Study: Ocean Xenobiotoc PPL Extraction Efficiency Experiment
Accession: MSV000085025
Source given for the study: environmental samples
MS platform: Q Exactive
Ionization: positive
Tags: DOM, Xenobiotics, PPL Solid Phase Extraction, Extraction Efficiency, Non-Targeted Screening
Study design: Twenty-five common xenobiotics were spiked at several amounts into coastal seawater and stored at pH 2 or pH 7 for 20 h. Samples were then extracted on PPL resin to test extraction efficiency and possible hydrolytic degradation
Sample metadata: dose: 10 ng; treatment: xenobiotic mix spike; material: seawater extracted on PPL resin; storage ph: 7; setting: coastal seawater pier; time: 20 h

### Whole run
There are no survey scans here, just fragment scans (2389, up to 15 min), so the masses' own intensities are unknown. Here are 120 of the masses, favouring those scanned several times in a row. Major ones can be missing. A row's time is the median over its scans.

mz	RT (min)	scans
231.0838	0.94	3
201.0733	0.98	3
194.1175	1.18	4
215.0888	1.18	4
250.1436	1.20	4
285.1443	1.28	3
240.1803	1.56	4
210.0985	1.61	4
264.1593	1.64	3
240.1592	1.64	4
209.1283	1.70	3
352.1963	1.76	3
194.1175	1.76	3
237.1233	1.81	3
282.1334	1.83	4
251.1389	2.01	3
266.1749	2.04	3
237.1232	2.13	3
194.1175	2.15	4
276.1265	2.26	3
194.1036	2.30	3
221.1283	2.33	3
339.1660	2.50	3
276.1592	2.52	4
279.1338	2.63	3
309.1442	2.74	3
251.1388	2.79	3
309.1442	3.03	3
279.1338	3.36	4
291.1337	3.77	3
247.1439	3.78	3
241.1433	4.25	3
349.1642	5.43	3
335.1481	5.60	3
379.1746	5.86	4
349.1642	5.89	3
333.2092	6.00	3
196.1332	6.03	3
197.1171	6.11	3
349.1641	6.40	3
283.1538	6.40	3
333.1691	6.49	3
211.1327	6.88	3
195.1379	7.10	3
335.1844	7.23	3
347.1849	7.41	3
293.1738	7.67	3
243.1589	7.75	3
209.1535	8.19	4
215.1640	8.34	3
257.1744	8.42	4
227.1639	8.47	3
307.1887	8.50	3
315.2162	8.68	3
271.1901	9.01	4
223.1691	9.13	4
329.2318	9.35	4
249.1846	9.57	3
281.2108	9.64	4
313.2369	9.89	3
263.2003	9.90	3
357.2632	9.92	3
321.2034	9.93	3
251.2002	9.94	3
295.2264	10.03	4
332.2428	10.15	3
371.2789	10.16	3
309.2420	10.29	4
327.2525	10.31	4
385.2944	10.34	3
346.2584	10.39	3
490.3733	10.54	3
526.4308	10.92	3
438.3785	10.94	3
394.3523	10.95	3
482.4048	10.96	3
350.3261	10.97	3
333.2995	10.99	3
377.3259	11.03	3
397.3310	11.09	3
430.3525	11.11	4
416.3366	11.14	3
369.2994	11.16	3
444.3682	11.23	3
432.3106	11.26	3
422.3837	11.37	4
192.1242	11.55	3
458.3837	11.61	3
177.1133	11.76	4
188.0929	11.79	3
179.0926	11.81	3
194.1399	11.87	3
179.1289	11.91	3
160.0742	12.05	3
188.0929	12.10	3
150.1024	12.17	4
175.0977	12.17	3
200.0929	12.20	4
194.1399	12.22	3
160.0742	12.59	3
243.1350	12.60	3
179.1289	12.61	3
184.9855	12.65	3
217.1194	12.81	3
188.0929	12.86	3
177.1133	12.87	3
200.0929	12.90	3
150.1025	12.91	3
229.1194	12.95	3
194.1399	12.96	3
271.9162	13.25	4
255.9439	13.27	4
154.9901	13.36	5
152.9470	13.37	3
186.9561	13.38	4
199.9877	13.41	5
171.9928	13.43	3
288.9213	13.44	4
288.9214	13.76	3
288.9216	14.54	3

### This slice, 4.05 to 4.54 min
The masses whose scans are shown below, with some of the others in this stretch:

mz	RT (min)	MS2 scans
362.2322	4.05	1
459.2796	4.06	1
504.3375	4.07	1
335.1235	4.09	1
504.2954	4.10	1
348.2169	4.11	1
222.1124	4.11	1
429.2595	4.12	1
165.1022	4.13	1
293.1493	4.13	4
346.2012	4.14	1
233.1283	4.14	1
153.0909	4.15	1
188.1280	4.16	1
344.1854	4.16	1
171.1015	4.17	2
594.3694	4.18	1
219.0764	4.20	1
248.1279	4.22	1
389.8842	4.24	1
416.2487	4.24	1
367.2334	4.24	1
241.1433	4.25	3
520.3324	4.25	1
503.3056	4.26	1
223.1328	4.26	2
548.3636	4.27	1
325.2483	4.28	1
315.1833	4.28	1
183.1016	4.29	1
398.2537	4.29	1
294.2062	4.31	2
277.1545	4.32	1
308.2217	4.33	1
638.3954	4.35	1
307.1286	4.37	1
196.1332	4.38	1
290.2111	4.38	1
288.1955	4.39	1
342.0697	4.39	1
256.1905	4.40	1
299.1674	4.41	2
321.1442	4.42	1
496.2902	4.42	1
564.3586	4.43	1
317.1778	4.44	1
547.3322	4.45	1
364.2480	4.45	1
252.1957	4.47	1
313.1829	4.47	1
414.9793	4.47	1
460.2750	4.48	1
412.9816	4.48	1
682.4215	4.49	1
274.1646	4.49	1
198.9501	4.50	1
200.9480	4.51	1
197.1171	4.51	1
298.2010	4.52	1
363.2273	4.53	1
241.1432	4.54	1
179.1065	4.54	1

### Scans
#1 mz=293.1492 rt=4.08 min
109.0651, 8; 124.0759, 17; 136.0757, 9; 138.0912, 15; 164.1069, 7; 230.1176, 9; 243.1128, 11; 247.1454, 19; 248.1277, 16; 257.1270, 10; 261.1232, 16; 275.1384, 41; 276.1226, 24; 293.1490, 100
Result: Ion C15H21N2O4+, likely [M+H]+ of C15H20N2O4; structure open. Confidence 0.73.
Peak formulas, by exact mass:
109.0651 C7H9O+ (loss of C8H12N2O3)
124.0759 C7H10NO+ (loss of C8H11NO3)
136.0757 C8H10NO+ (loss of C7H11NO3)
138.0912 C8H12NO+ (loss of C7H9NO3)
164.1069 C10H14NO+ (loss of C5H7NO3)
230.1176 C14H16NO2+ (loss of CH5NO2)
243.1128 C14H15N2O2+
247.1454 C14H19N2O2+ (loss of CH2O2)
248.1277 C14H18NO3+ (loss of CH3NO)
261.1232 C14H17N2O3+ (loss of CH4O)
276.1226 C15H18NO4+ (loss of NH3)
293.1490 precursor
Possible structures for C15H20N2O4 [M+H]+ (probability):
0.17 Bripiodionen, CC(C)C1OC(=C2C(=O)C(CC(N)=O)N=C2O)C=CC1C
0.09 Epiderstatin, CC1CC(C)C(O)=NC1=CC(=O)CC1CC(=O)N=C(O)C1
0.74 not listed

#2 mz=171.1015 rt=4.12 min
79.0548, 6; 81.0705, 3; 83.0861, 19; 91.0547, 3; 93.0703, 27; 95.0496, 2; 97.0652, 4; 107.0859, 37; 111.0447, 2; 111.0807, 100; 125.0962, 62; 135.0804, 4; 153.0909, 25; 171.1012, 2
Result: Ion C9H15O3+, likely [M+H]+ of C9H14O3; structure open. Confidence 0.88.
Peak formulas, by exact mass:
79.0548 C6H7+ (loss of C3H8O3)
83.0861 C6H11+ (loss of C3H4O3)
93.0703 C7H9+ (loss of C2H6O3)
97.0652 C6H9O+ (loss of C3H6O2)
107.0859 C8H11+ (loss of CH2O2 + H2O)
111.0807 C7H11O+ (loss of C2H4O2)
125.0962 C8H13O+ (loss of CH2O2)
153.0909 C9H13O2+ (loss of H2O)
171.1012 precursor

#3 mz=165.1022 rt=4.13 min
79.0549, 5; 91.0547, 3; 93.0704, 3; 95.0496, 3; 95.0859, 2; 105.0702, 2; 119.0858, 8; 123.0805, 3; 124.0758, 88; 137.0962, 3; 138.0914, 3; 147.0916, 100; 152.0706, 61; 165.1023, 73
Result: Composition C9H13N2O+; not identified further. Confidence 1.00. Class: Pyridines and derivatives.
Peak formulas, by exact mass:
79.0549 C6H7+ (loss of C3H6N2O)
124.0758 C7H10NO+ (loss of C2H3N)
147.0916 C9H11N2+ (loss of H2O)
165.1023 precursor

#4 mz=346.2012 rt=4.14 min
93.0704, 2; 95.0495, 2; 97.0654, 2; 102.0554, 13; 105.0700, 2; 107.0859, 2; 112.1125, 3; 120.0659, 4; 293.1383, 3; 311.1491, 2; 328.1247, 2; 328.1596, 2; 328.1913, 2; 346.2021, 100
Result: The ion is best explained as C20H28NO4+.
Peak formulas, by exact mass:
93.0704 C7H9+
95.0495 C6H7O+
97.0654 C6H9O+
102.0554 C4H8NO2+
105.0700 C8H9+
107.0859 C8H11+
112.1125 C7H14N+
120.0659 C4H10NO3+
328.1913 C20H26NO3+ (loss of H2O)
346.2021 precursor

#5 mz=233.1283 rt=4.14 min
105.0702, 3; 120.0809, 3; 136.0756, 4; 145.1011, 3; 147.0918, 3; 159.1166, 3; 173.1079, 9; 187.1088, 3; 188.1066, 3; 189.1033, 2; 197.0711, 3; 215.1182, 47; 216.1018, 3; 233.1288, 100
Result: Composition C13H17N2O2+; not identified further. Confidence 0.99.
Peak formulas, by exact mass:
105.0702 C8H9+ (loss of C5H8N2O2)
120.0809 C8H10N+ (loss of C5H7NO2)
136.0756 C8H10NO+ (loss of C5H7NO)
145.1011 C11H13+ (loss of C2H4N2O2)
147.0918 C9H11N2+ (loss of C4H6O2)
159.1166 C12H15+ (loss of CH2N2O2)
173.1079 C11H13N2+ (loss of C2H4O2)
188.1066 C12H14NO+ (loss of CH3NO)
189.1033 C11H13N2O+ (loss of C2H4O)
215.1182 C13H15N2O+ (loss of H2O)
216.1018 C13H14NO2+ (loss of NH3)
233.1288 precursor

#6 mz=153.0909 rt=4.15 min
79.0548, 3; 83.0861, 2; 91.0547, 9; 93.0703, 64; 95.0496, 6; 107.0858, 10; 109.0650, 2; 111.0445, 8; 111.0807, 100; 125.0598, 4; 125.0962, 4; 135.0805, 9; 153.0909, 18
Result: Elutes with scan 2, and together they fit one molecule, C9H14O3, as [M+H]+ there and [M+H-H2O]+ here. So this ion is probably C9H13O2+.
Peak formulas, by exact mass:
91.0547 C7H7+ (loss of C2H6O2)
93.0703 C7H9+ (loss of C2H4O2)
95.0496 C6H7O+ (loss of C3H6O)
107.0858 C8H11+ (loss of CH2O2)
111.0445 C6H7O2+ (loss of C3H6)
111.0807 C7H11O+ (loss of C2H2O)
125.0598 C7H9O2+ (loss of C2H4)
135.0805 C9H11O+ (loss of H2O)
153.0909 precursor

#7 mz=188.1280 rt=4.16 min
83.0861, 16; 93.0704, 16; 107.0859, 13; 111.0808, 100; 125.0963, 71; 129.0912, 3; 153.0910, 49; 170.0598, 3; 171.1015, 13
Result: Appears at about the same time as scan 2, and the two masses fit one molecule, C9H14O3, as [M+H]+ there and [M+NH4]+ here. The ion is then C9H18NO3+.
Peak formulas, by exact mass:
83.0861 C6H11+ (loss of C3H7NO3)
93.0704 C7H9+
107.0859 C8H11+
111.0808 C7H11O+ (loss of C2H7NO2)
125.0963 C8H13O+ (loss of CH5NO2)
153.0910 C9H13O2+ (loss of H2O + NH3)
171.1015 C9H15O3+ (loss of NH3)

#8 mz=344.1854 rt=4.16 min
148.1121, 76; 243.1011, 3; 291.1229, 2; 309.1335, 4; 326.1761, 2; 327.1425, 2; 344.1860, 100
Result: Tentative composition C20H26NO4+. Confidence 0.83.
Peak formulas, by exact mass:
148.1121 C10H14N+ (loss of C10H12O4)
344.1860 precursor

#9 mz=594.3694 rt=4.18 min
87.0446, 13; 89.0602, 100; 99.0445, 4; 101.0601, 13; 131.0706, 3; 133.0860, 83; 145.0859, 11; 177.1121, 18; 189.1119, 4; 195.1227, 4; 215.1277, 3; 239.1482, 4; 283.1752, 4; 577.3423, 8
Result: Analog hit: dodecaethylene glycol | OCCOCCOCCOCCOCCOCCOCCOCCOCCOCCOCCOCCO | [M+NH4]+ | delta +30.0106 | +CH2O. 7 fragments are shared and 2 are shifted. So [M+NH4]+ of C25H52O14. The scaffold is a hypothesis.
Peak formulas, by exact mass:
87.0446 C4H7O2+
89.0602 C4H9O2+
131.0706 C6H11O3+
177.1121 C8H17O4+

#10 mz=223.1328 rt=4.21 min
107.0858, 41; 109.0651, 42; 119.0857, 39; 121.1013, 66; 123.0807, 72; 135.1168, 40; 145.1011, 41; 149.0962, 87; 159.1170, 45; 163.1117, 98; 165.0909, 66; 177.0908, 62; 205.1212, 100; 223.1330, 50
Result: Composition C13H19O3+; not identified further. Confidence 1.00.
Peak formulas, by exact mass:
107.0858 C8H11+ (loss of C5H8O3)
109.0651 C7H9O+ (loss of C6H10O2)
119.0857 C9H11+ (loss of C4H8O3)
123.0807 C8H11O+ (loss of C5H8O2)
135.1168 C10H15+ (loss of C3H4O3)
145.1011 C11H13+ (loss of C2H6O3)
149.0962 C10H13O+ (loss of C3H6O2)
159.1170 C12H15+ (loss of CH2O2 + H2O)
163.1117 C11H15O+ (loss of C2H4O2)
165.0909 C10H13O2+ (loss of C3H6O)
177.0908 C11H13O2+ (loss of C2H6O)
223.1330 precursor

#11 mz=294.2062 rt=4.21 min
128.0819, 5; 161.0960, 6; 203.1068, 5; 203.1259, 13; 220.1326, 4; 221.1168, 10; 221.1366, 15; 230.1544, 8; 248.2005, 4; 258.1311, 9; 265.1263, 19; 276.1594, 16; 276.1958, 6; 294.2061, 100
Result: Tentative composition C17H28NO3+.

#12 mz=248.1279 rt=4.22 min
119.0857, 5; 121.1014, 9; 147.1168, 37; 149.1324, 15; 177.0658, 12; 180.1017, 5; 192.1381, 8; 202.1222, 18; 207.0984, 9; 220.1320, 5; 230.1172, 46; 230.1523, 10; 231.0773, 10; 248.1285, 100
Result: Composition C14H18NO3+; not identified further. Confidence 1.00.
Peak formulas, by exact mass:
119.0857 C9H11+ (loss of C5H7NO3)
147.1168 C11H15+ (loss of C3H3NO3)
149.1324 C11H17+ (loss of C3HNO3)
180.1017 C10H14NO2+ (loss of C4H4O)
192.1381 C12H18NO+ (loss of C2O2)
202.1222 C13H16NO+ (loss of CH2O2)
230.1172 C14H16NO2+ (loss of H2O)
248.1285 precursor

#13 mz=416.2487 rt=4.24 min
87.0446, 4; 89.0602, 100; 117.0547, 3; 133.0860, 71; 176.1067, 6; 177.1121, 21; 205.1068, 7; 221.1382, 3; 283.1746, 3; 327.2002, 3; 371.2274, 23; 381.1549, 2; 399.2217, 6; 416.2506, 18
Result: Ion C17H38NO10+, likely [M+NH4]+ of C17H34O10; structure open. Confidence 0.92.
Peak formulas, by exact mass:
87.0446 C4H7O2+
89.0602 C4H9O2+
176.1067 C11H14NO+
177.1121 C8H17O4+
205.1068 C9H17O5+
371.2274 C16H35O9+ (loss of CH3NO)
416.2506 precursor
Possible structures for C17H34O10 [M+NH4]+ (probability):
0.20 O=COCCOCCOCCOCCOCCOCCOCCOCCO (in silico)
0.80 not listed

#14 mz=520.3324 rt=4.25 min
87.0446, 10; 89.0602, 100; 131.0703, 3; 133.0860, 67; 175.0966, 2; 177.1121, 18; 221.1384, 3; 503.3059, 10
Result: [M+NH4]+, C22H46O12, OCCOCCOCCOCCOCCOCCOCCOCCOCCOCCOCCO, undecaethylene glycol [level 2] A positional isomer or stereoisomer could give the same spectrum. Class: Organic oxygen compounds > Organooxygen compounds.
Peak formulas, by exact mass:
87.0446 C4H7O2+
89.0602 C4H9O2+ (*CCOCCO)
131.0703 C6H11O3+
175.0966 C8H15O4+
177.1121 C8H17O4+ (*CCOCCOCCOCCO)
221.1384 C10H21O5+ (*CCOCCOCCOCCOCCO)
503.3059 C22H47O12+ (loss of NH3)

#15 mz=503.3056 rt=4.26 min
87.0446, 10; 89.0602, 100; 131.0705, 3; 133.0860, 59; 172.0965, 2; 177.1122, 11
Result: Elutes with scan 14, and together they fit one molecule, C22H46O12, as [M+NH4]+ there and [M+H]+ here. [M+H]+, C22H46O12, C(COCCO)OCCOCCOCCOCCOCCOCCOCCOCCOCCO, undecaethylene glycol [level 2]. Class: Organic oxygen compounds > Organooxygen compounds.
Peak formulas, by exact mass:
87.0446 C4H7O2+
89.0602 C4H9O2+ (*CCOCCO)
131.0705 C6H11O3+
177.1122 C8H17O4+ (*CCOCCOCCOCCO)

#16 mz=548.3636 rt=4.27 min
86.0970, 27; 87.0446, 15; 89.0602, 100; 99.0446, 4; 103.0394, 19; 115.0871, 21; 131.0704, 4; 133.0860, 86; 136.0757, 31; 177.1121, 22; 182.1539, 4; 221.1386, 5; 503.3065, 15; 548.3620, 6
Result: Composition C24H54NO12+; not identified further. Confidence 0.95. Class: Organooxygen compounds. A better scan would help confirm this.
Peak formulas, by exact mass:
87.0446 C4H7O2+
89.0602 C4H9O2+
103.0394 C4H7O3+
177.1121 C8H17O4+
182.1539 C11H20NO+
221.1386 C10H21O5+
503.3065 C22H47O12+ (loss of C2H7N)
548.3620 precursor

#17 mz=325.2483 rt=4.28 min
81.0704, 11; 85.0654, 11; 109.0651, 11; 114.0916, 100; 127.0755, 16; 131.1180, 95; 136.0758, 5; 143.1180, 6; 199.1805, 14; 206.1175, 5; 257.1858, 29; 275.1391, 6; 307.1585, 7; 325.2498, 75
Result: Composition C18H33N2O3+; not identified further. Confidence 1.00.
Peak formulas, by exact mass:
81.0704 C6H9+
85.0654 C5H9O+
109.0651 C7H9O+
114.0916 C6H12NO+
127.0755 C7H11O2+ (loss of C11H22N2O)
131.1180 C6H15N2O+ (loss of C12H18O2)
136.0758 C8H10NO+ (loss of C10H23NO2)
143.1180 C7H15N2O+ (loss of C11H18O2)
199.1805 C11H23N2O+ (loss of C7H10O2)
257.1858 C13H25N2O3+ (loss of C5H8)
325.2498 precursor

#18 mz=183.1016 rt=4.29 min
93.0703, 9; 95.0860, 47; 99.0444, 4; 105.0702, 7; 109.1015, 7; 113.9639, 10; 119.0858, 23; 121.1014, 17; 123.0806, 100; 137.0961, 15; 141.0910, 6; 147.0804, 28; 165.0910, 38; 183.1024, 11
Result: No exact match. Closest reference: a known compound, COc1ccc(OC)c(CCN)c1 ([M+H]+ 182.1176), shifted by +0.9840 (+O -HN). (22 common, 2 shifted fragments) Ion C10H15O3+, neutral C10H14O3. The link is tentative.
Peak formulas, by exact mass:
93.0703 C7H9+ (loss of C3H6O3)
95.0860 C7H11+ (loss of C3H4O3)
105.0702 C8H9+ (loss of C2H6O3)
109.1015 C8H13+ (loss of C2H2O3)
119.0858 C9H11+ (loss of CH2O2 + H2O)
123.0806 C8H11O+ (loss of C2H4O2)
137.0961 C9H13O+ (loss of CH2O2)
141.0910 C8H13O2+ (loss of C2H2O)
147.0804 C10H11O+ (loss of 2 H2O)
165.0910 C10H13O2+ (loss of H2O)
183.1024 precursor

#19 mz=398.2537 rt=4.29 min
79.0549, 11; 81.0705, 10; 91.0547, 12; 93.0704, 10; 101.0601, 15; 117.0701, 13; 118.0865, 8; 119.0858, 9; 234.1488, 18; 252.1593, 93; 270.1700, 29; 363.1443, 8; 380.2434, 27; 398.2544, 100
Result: Tentative composition C21H36NO6+. Confidence 0.79.
Peak formulas, by exact mass:
79.0549 C6H7+
81.0705 C6H9+
91.0547 C7H7+
93.0704 C7H9+
101.0601 C5H9O2+
117.0701 C9H9+
118.0865 C5H12NO2+
119.0858 C9H11+
234.1488 C14H20NO2+ (loss of C7H16O4)
252.1593 C14H22NO3+ (loss of C7H14O3)
270.1700 C14H24NO4+ (loss of C7H12O2)
380.2434 C21H34NO5+ (loss of H2O)
398.2544 precursor

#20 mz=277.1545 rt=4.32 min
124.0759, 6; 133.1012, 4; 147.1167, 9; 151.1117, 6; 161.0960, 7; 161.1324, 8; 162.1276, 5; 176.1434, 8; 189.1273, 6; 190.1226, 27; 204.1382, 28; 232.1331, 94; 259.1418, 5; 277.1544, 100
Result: Ion C15H21N2O3+, likely [M+H]+ of C15H20N2O3; structure open. Confidence 0.88.
Peak formulas, by exact mass:
124.0759 C7H10NO+ (loss of C8H11NO2)
147.1167 C11H15+ (loss of C4H6N2O3)
151.1117 C10H15O+ (loss of C5H6N2O2)
161.0960 C11H13O+ (loss of C4H8N2O2)
161.1324 C12H17+ (loss of C3H4N2O3)
162.1276 C11H16N+ (loss of C4H5NO3)
176.1434 C12H18N+ (loss of C3H3NO3)
189.1273 C13H17O+ (loss of C2H4N2O2)
190.1226 C12H16NO+ (loss of C3H5NO2)
204.1382 C13H18NO+ (loss of C2H3NO2)
232.1331 C14H18NO2+ (loss of CH3NO)
277.1544 precursor

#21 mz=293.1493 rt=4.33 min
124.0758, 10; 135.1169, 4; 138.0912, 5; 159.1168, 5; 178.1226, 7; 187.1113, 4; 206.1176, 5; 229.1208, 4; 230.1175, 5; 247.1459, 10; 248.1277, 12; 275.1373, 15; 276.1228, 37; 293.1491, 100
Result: Ion C15H21N2O4+, likely [M+H]+ of C15H20N2O4; structure open. Confidence 0.73.
Peak formulas, by exact mass:
124.0758 C7H10NO+ (loss of C8H11NO3)
135.1169 C10H15+ (loss of C5H6N2O4)
138.0912 C8H12NO+ (loss of C7H9NO3)
159.1168 C12H15+ (loss of C3H6N2O4)
178.1226 C11H16NO+ (loss of C4H5NO3)
187.1113 C13H15O+ (loss of C2H6N2O3)
206.1176 C12H16NO2+ (loss of C3H5NO2)
230.1175 C14H16NO2+ (loss of CH5NO2)
248.1277 C14H18NO3+ (loss of CH3NO)
276.1228 C15H18NO4+ (loss of NH3)
293.1491 precursor
Possible structures for C15H20N2O4 [M+H]+ (probability):
0.17 Bripiodionen, CC(C)C1OC(=C2C(=O)C(CC(N)=O)N=C2O)C=CC1C
0.09 Epiderstatin, CC1CC(C)C(O)=NC1=CC(=O)CC1CC(=O)N=C(O)C1
0.74 not listed

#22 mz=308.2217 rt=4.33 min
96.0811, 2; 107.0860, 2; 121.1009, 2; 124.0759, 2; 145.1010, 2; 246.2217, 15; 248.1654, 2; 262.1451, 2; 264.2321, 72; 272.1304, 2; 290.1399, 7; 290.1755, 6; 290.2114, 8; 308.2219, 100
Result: Tentative composition C18H30NO3+. Confidence 0.59.
Peak formulas, by exact mass:
246.2217 C17H28N+ (loss of CH2O3)
264.2321 C17H30NO+ (loss of CO2)
290.2114 C18H28NO2+ (loss of H2O)
308.2219 precursor

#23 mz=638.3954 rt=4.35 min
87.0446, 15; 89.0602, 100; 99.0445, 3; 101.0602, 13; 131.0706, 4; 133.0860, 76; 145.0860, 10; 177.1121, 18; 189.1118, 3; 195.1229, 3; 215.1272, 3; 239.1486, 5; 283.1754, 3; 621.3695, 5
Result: Ion C27H60NO15+, likely [M+NH4]+ of C27H56O15; structure open. Confidence 0.96. Class: Glycerolipids.
Peak formulas, by exact mass:
87.0446 C4H7O2+
89.0602 C4H9O2+
101.0602 C5H9O2+
145.0860 C7H13O3+
177.1121 C8H17O4+
239.1486 C10H23O6+
621.3695 C27H57O15+ (loss of NH3)
Possible structures for C27H56O15 [M+NH4]+ (probability):
0.11 OCCOCCOCCOCCOCCOCCOCCOCCOCCOCCOCCOCOCCOCCO
0.10 OCCOCCOCCOCCOCCOCCOCC(O)COCCOCCOCCOCCOCCOCCO (in silico)
0.79 not listed

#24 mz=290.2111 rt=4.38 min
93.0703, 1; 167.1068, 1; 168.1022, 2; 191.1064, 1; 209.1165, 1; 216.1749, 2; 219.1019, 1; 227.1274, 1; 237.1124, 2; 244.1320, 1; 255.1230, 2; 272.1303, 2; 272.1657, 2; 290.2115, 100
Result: Tentative composition C18H28NO2+. Confidence 0.87.
Peak formulas, by exact mass:
93.0703 C7H9+ (loss of C11H19NO2)
167.1068 C10H15O2+ (loss of C8H13N)
168.1022 C9H14NO2+ (loss of C9H14)
191.1064 C12H15O2+ (loss of C6H13N)
216.1749 C15H22N+ (loss of C3H6O2)
290.2115 precursor

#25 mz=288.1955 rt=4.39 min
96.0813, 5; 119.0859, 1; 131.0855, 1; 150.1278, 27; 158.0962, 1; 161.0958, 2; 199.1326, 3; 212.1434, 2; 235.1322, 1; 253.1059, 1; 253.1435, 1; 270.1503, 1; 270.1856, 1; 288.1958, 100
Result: Composition C18H26NO2+; not identified further. Confidence 0.98.
Peak formulas, by exact mass:
96.0813 C6H10N+ (loss of C12H16O2)
150.1278 C10H16N+ (loss of C8H10O2)
158.0962 C11H12N+ (loss of C7H14O2)
161.0958 C11H13O+ (loss of C7H13NO)
212.1434 C15H18N+ (loss of C3H8O2)
270.1856 C18H24NO+ (loss of H2O)
288.1958 precursor

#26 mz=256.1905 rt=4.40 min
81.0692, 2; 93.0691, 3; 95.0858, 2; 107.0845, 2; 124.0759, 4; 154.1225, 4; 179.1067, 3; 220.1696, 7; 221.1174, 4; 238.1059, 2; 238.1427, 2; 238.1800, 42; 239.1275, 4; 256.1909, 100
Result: Ion C14H26NO3+, likely [M+H]+ of C14H25NO3; structure open. Confidence 0.80.
Peak formulas, by exact mass:
81.0692 C6H9+ (loss of C8H17NO3)
93.0691 C7H9+ (loss of C7H17NO3)
95.0858 C7H11+ (loss of C7H15NO3)
124.0759 C7H10NO+ (loss of C7H16O2)
154.1225 C9H16NO+ (loss of C5H10O2)
179.1067 C11H15O2+
220.1696 C14H22NO+ (loss of 2 H2O)
238.1800 C14H24NO2+ (loss of H2O)
256.1909 precursor

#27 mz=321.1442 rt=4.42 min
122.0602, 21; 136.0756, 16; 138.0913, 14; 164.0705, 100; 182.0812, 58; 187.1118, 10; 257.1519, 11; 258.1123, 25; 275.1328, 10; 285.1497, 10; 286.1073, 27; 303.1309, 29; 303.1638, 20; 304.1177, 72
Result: Composition C16H21N2O5+; not identified further. Confidence 0.99.
Peak formulas, by exact mass:
122.0602 C7H8NO+ (loss of C9H13NO4)
136.0756 C8H10NO+ (loss of C8H11NO4)
138.0913 C8H12NO+ (loss of C8H9NO4)
164.0705 C9H10NO2+ (loss of C7H11NO3)
182.0812 C9H12NO3+ (loss of C7H9NO2)
187.1118 C13H15O+ (loss of C3H6N2O4)
258.1123 C15H16NO3+ (loss of CH5NO2)
286.1073 C16H16NO4+ (loss of H2O + NH3)
304.1177 C16H18NO5+ (loss of NH3)

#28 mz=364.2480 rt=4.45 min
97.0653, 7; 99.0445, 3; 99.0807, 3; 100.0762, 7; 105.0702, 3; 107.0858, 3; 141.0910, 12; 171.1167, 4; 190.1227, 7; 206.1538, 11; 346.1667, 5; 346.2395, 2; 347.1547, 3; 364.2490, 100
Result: Composition C21H34NO4+; not identified further. Confidence 0.99.
Peak formulas, by exact mass:
97.0653 C6H9O+
99.0445 C5H7O2+
99.0807 C6H11O+
100.0762 C5H10NO+
105.0702 C8H9+
107.0858 C8H11+
141.0910 C8H13O2+
171.1167 C13H15+ (loss of C8H19NO4)
190.1227 C12H16NO+ (loss of C9H18O3)
206.1538 C13H20NO+ (loss of C8H14O3)
364.2490 precursor

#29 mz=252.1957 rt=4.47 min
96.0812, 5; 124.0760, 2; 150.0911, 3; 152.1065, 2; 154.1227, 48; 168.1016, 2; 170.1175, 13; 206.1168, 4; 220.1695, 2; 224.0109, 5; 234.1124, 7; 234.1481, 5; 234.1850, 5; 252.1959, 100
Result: Composition C15H26NO2+; not identified further. Confidence 0.98.
Peak formulas, by exact mass:
96.0812 C6H10N+ (loss of C9H16O2)
124.0760 C7H10NO+ (loss of C8H16O)
150.0911 C9H12NO+ (loss of C6H14O)
152.1065 C9H14NO+ (loss of C6H12O)
154.1227 C9H16NO+ (loss of C6H10O)
168.1016 C9H14NO2+ (loss of C6H12)
170.1175 C9H16NO2+ (loss of C6H10)
220.1695 C14H22NO+ (loss of CH4O)
234.1850 C15H24NO+ (loss of H2O)
252.1959 precursor

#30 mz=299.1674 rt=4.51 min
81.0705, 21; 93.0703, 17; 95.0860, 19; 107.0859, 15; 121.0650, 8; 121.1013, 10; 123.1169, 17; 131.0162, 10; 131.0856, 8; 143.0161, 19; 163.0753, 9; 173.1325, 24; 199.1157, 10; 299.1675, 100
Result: Tentative composition C16H27O3S+. Confidence 0.75.
Peak formulas, by exact mass:
81.0705 C6H9+
93.0703 C7H9+
95.0860 C7H11+
107.0859 C8H11+ (loss of C8H16O3S)
121.0650 C8H9O+ (loss of C8H18O2S)
123.1169 C9H15+ (loss of C7H12O3S)
131.0162 C5H7O2S+ (loss of C11H20O)
131.0856 C10H11+
143.0161 C6H7O2S+ (loss of C10H20O)
163.0753 C10H11O2+
173.1325 C13H17+
199.1157 C11H19OS+ (loss of C5H8O2)
299.1675 precursor

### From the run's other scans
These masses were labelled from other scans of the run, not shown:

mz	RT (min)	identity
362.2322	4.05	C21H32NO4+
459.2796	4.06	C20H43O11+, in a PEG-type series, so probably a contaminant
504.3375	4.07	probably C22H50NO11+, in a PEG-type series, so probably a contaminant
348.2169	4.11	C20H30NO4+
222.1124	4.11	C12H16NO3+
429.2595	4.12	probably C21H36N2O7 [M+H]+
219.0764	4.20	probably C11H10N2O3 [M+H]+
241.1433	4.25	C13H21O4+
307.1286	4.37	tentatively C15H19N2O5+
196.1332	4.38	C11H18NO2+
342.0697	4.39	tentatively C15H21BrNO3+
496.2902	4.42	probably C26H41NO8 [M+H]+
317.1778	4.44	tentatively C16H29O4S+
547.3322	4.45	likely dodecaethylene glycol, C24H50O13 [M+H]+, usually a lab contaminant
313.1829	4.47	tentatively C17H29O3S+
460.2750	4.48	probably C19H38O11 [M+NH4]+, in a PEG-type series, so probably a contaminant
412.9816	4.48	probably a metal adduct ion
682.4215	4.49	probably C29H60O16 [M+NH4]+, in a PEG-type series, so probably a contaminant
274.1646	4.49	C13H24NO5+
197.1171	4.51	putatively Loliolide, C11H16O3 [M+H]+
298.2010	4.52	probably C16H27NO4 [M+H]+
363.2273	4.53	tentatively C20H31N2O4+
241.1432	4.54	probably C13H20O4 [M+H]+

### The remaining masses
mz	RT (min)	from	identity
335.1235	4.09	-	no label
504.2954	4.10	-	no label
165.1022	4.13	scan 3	C9H13N2O+
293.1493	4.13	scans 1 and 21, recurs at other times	probably C15H20N2O4 [M+H]+ (perhaps background, or a peak's tail)
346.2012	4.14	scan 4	C20H28NO4+
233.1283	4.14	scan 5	C13H17N2O2+
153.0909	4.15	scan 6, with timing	probably [M+H-H2O]+ of the molecule that gives 171.1015 (C9H14O3)
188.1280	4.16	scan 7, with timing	probably [M+NH4]+ of the molecule that gives 171.1015 (C9H14O3)
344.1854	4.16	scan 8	tentatively C20H26NO4+
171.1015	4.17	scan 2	probably C9H14O3 [M+H]+
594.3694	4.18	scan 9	probably C25H52O14 [M+NH4]+, in a PEG-type series, so probably a contaminant
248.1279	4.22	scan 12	C14H18NO3+
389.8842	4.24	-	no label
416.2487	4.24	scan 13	probably C17H34O10 [M+NH4]+, in a PEG-type series, so probably a contaminant
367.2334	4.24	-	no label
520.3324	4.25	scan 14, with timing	probably [M+NH4]+ of the molecule that gives 503.3056 (putatively undecaethylene glycol), usually a lab contaminant
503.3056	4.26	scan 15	putatively undecaethylene glycol, C22H46O12 [M+H]+, usually a lab contaminant
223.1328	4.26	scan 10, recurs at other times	C13H19O3+ (perhaps background, or a peak's tail)
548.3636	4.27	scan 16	probably C24H54NO12+, in a PEG-type series, so probably a contaminant
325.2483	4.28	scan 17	C18H33N2O3+
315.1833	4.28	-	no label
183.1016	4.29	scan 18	probably C10H14O3 [M+H]+
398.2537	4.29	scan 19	tentatively C21H36NO6+
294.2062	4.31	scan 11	tentatively C17H28NO3+
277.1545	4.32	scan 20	probably C15H20N2O3 [M+H]+
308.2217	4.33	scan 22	tentatively C18H30NO3+
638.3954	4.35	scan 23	probably C27H56O15 [M+NH4]+, in a PEG-type series, so probably a contaminant
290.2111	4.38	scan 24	tentatively C18H28NO2+
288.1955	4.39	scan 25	C18H26NO2+
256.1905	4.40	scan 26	probably C14H25NO3 [M+H]+
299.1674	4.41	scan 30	tentatively C16H27O3S+
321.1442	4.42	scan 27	C16H21N2O5+
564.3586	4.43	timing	probably [M+NH4]+ of the molecule that gives 547.3322 (likely dodecaethylene glycol), usually a lab contaminant
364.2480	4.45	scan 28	C21H34NO4+
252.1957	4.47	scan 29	C15H26NO2+
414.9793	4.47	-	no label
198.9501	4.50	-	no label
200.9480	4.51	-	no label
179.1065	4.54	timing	probably [M+H-H2O]+ of the molecule that gives 197.1171 (putatively Loliolide)

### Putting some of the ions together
- At 4.17 min, 3 masses probably come from one molecule, C9H14O3: 171.1015 [M+H]+, 188.1280 [M+NH4]+ and 153.0909 [M+H-H2O]+.
- At 4.26 min, 2 masses probably come from one molecule, putatively undecaethylene glycol (C22H46O12), usually a lab contaminant: 503.3056 [M+H]+ and 520.3324 [M+NH4]+.
- At 4.45 min, 2 masses probably come from one molecule, likely dodecaethylene glycol (C24H50O13), usually a lab contaminant: 547.3322 [M+H]+ and 564.3586 [M+NH4]+.
- At 4.51 min, 2 masses probably come from one molecule, putatively Loliolide (C11H16O3): 197.1171 [M+H]+ and 179.1065 [M+H-H2O]+.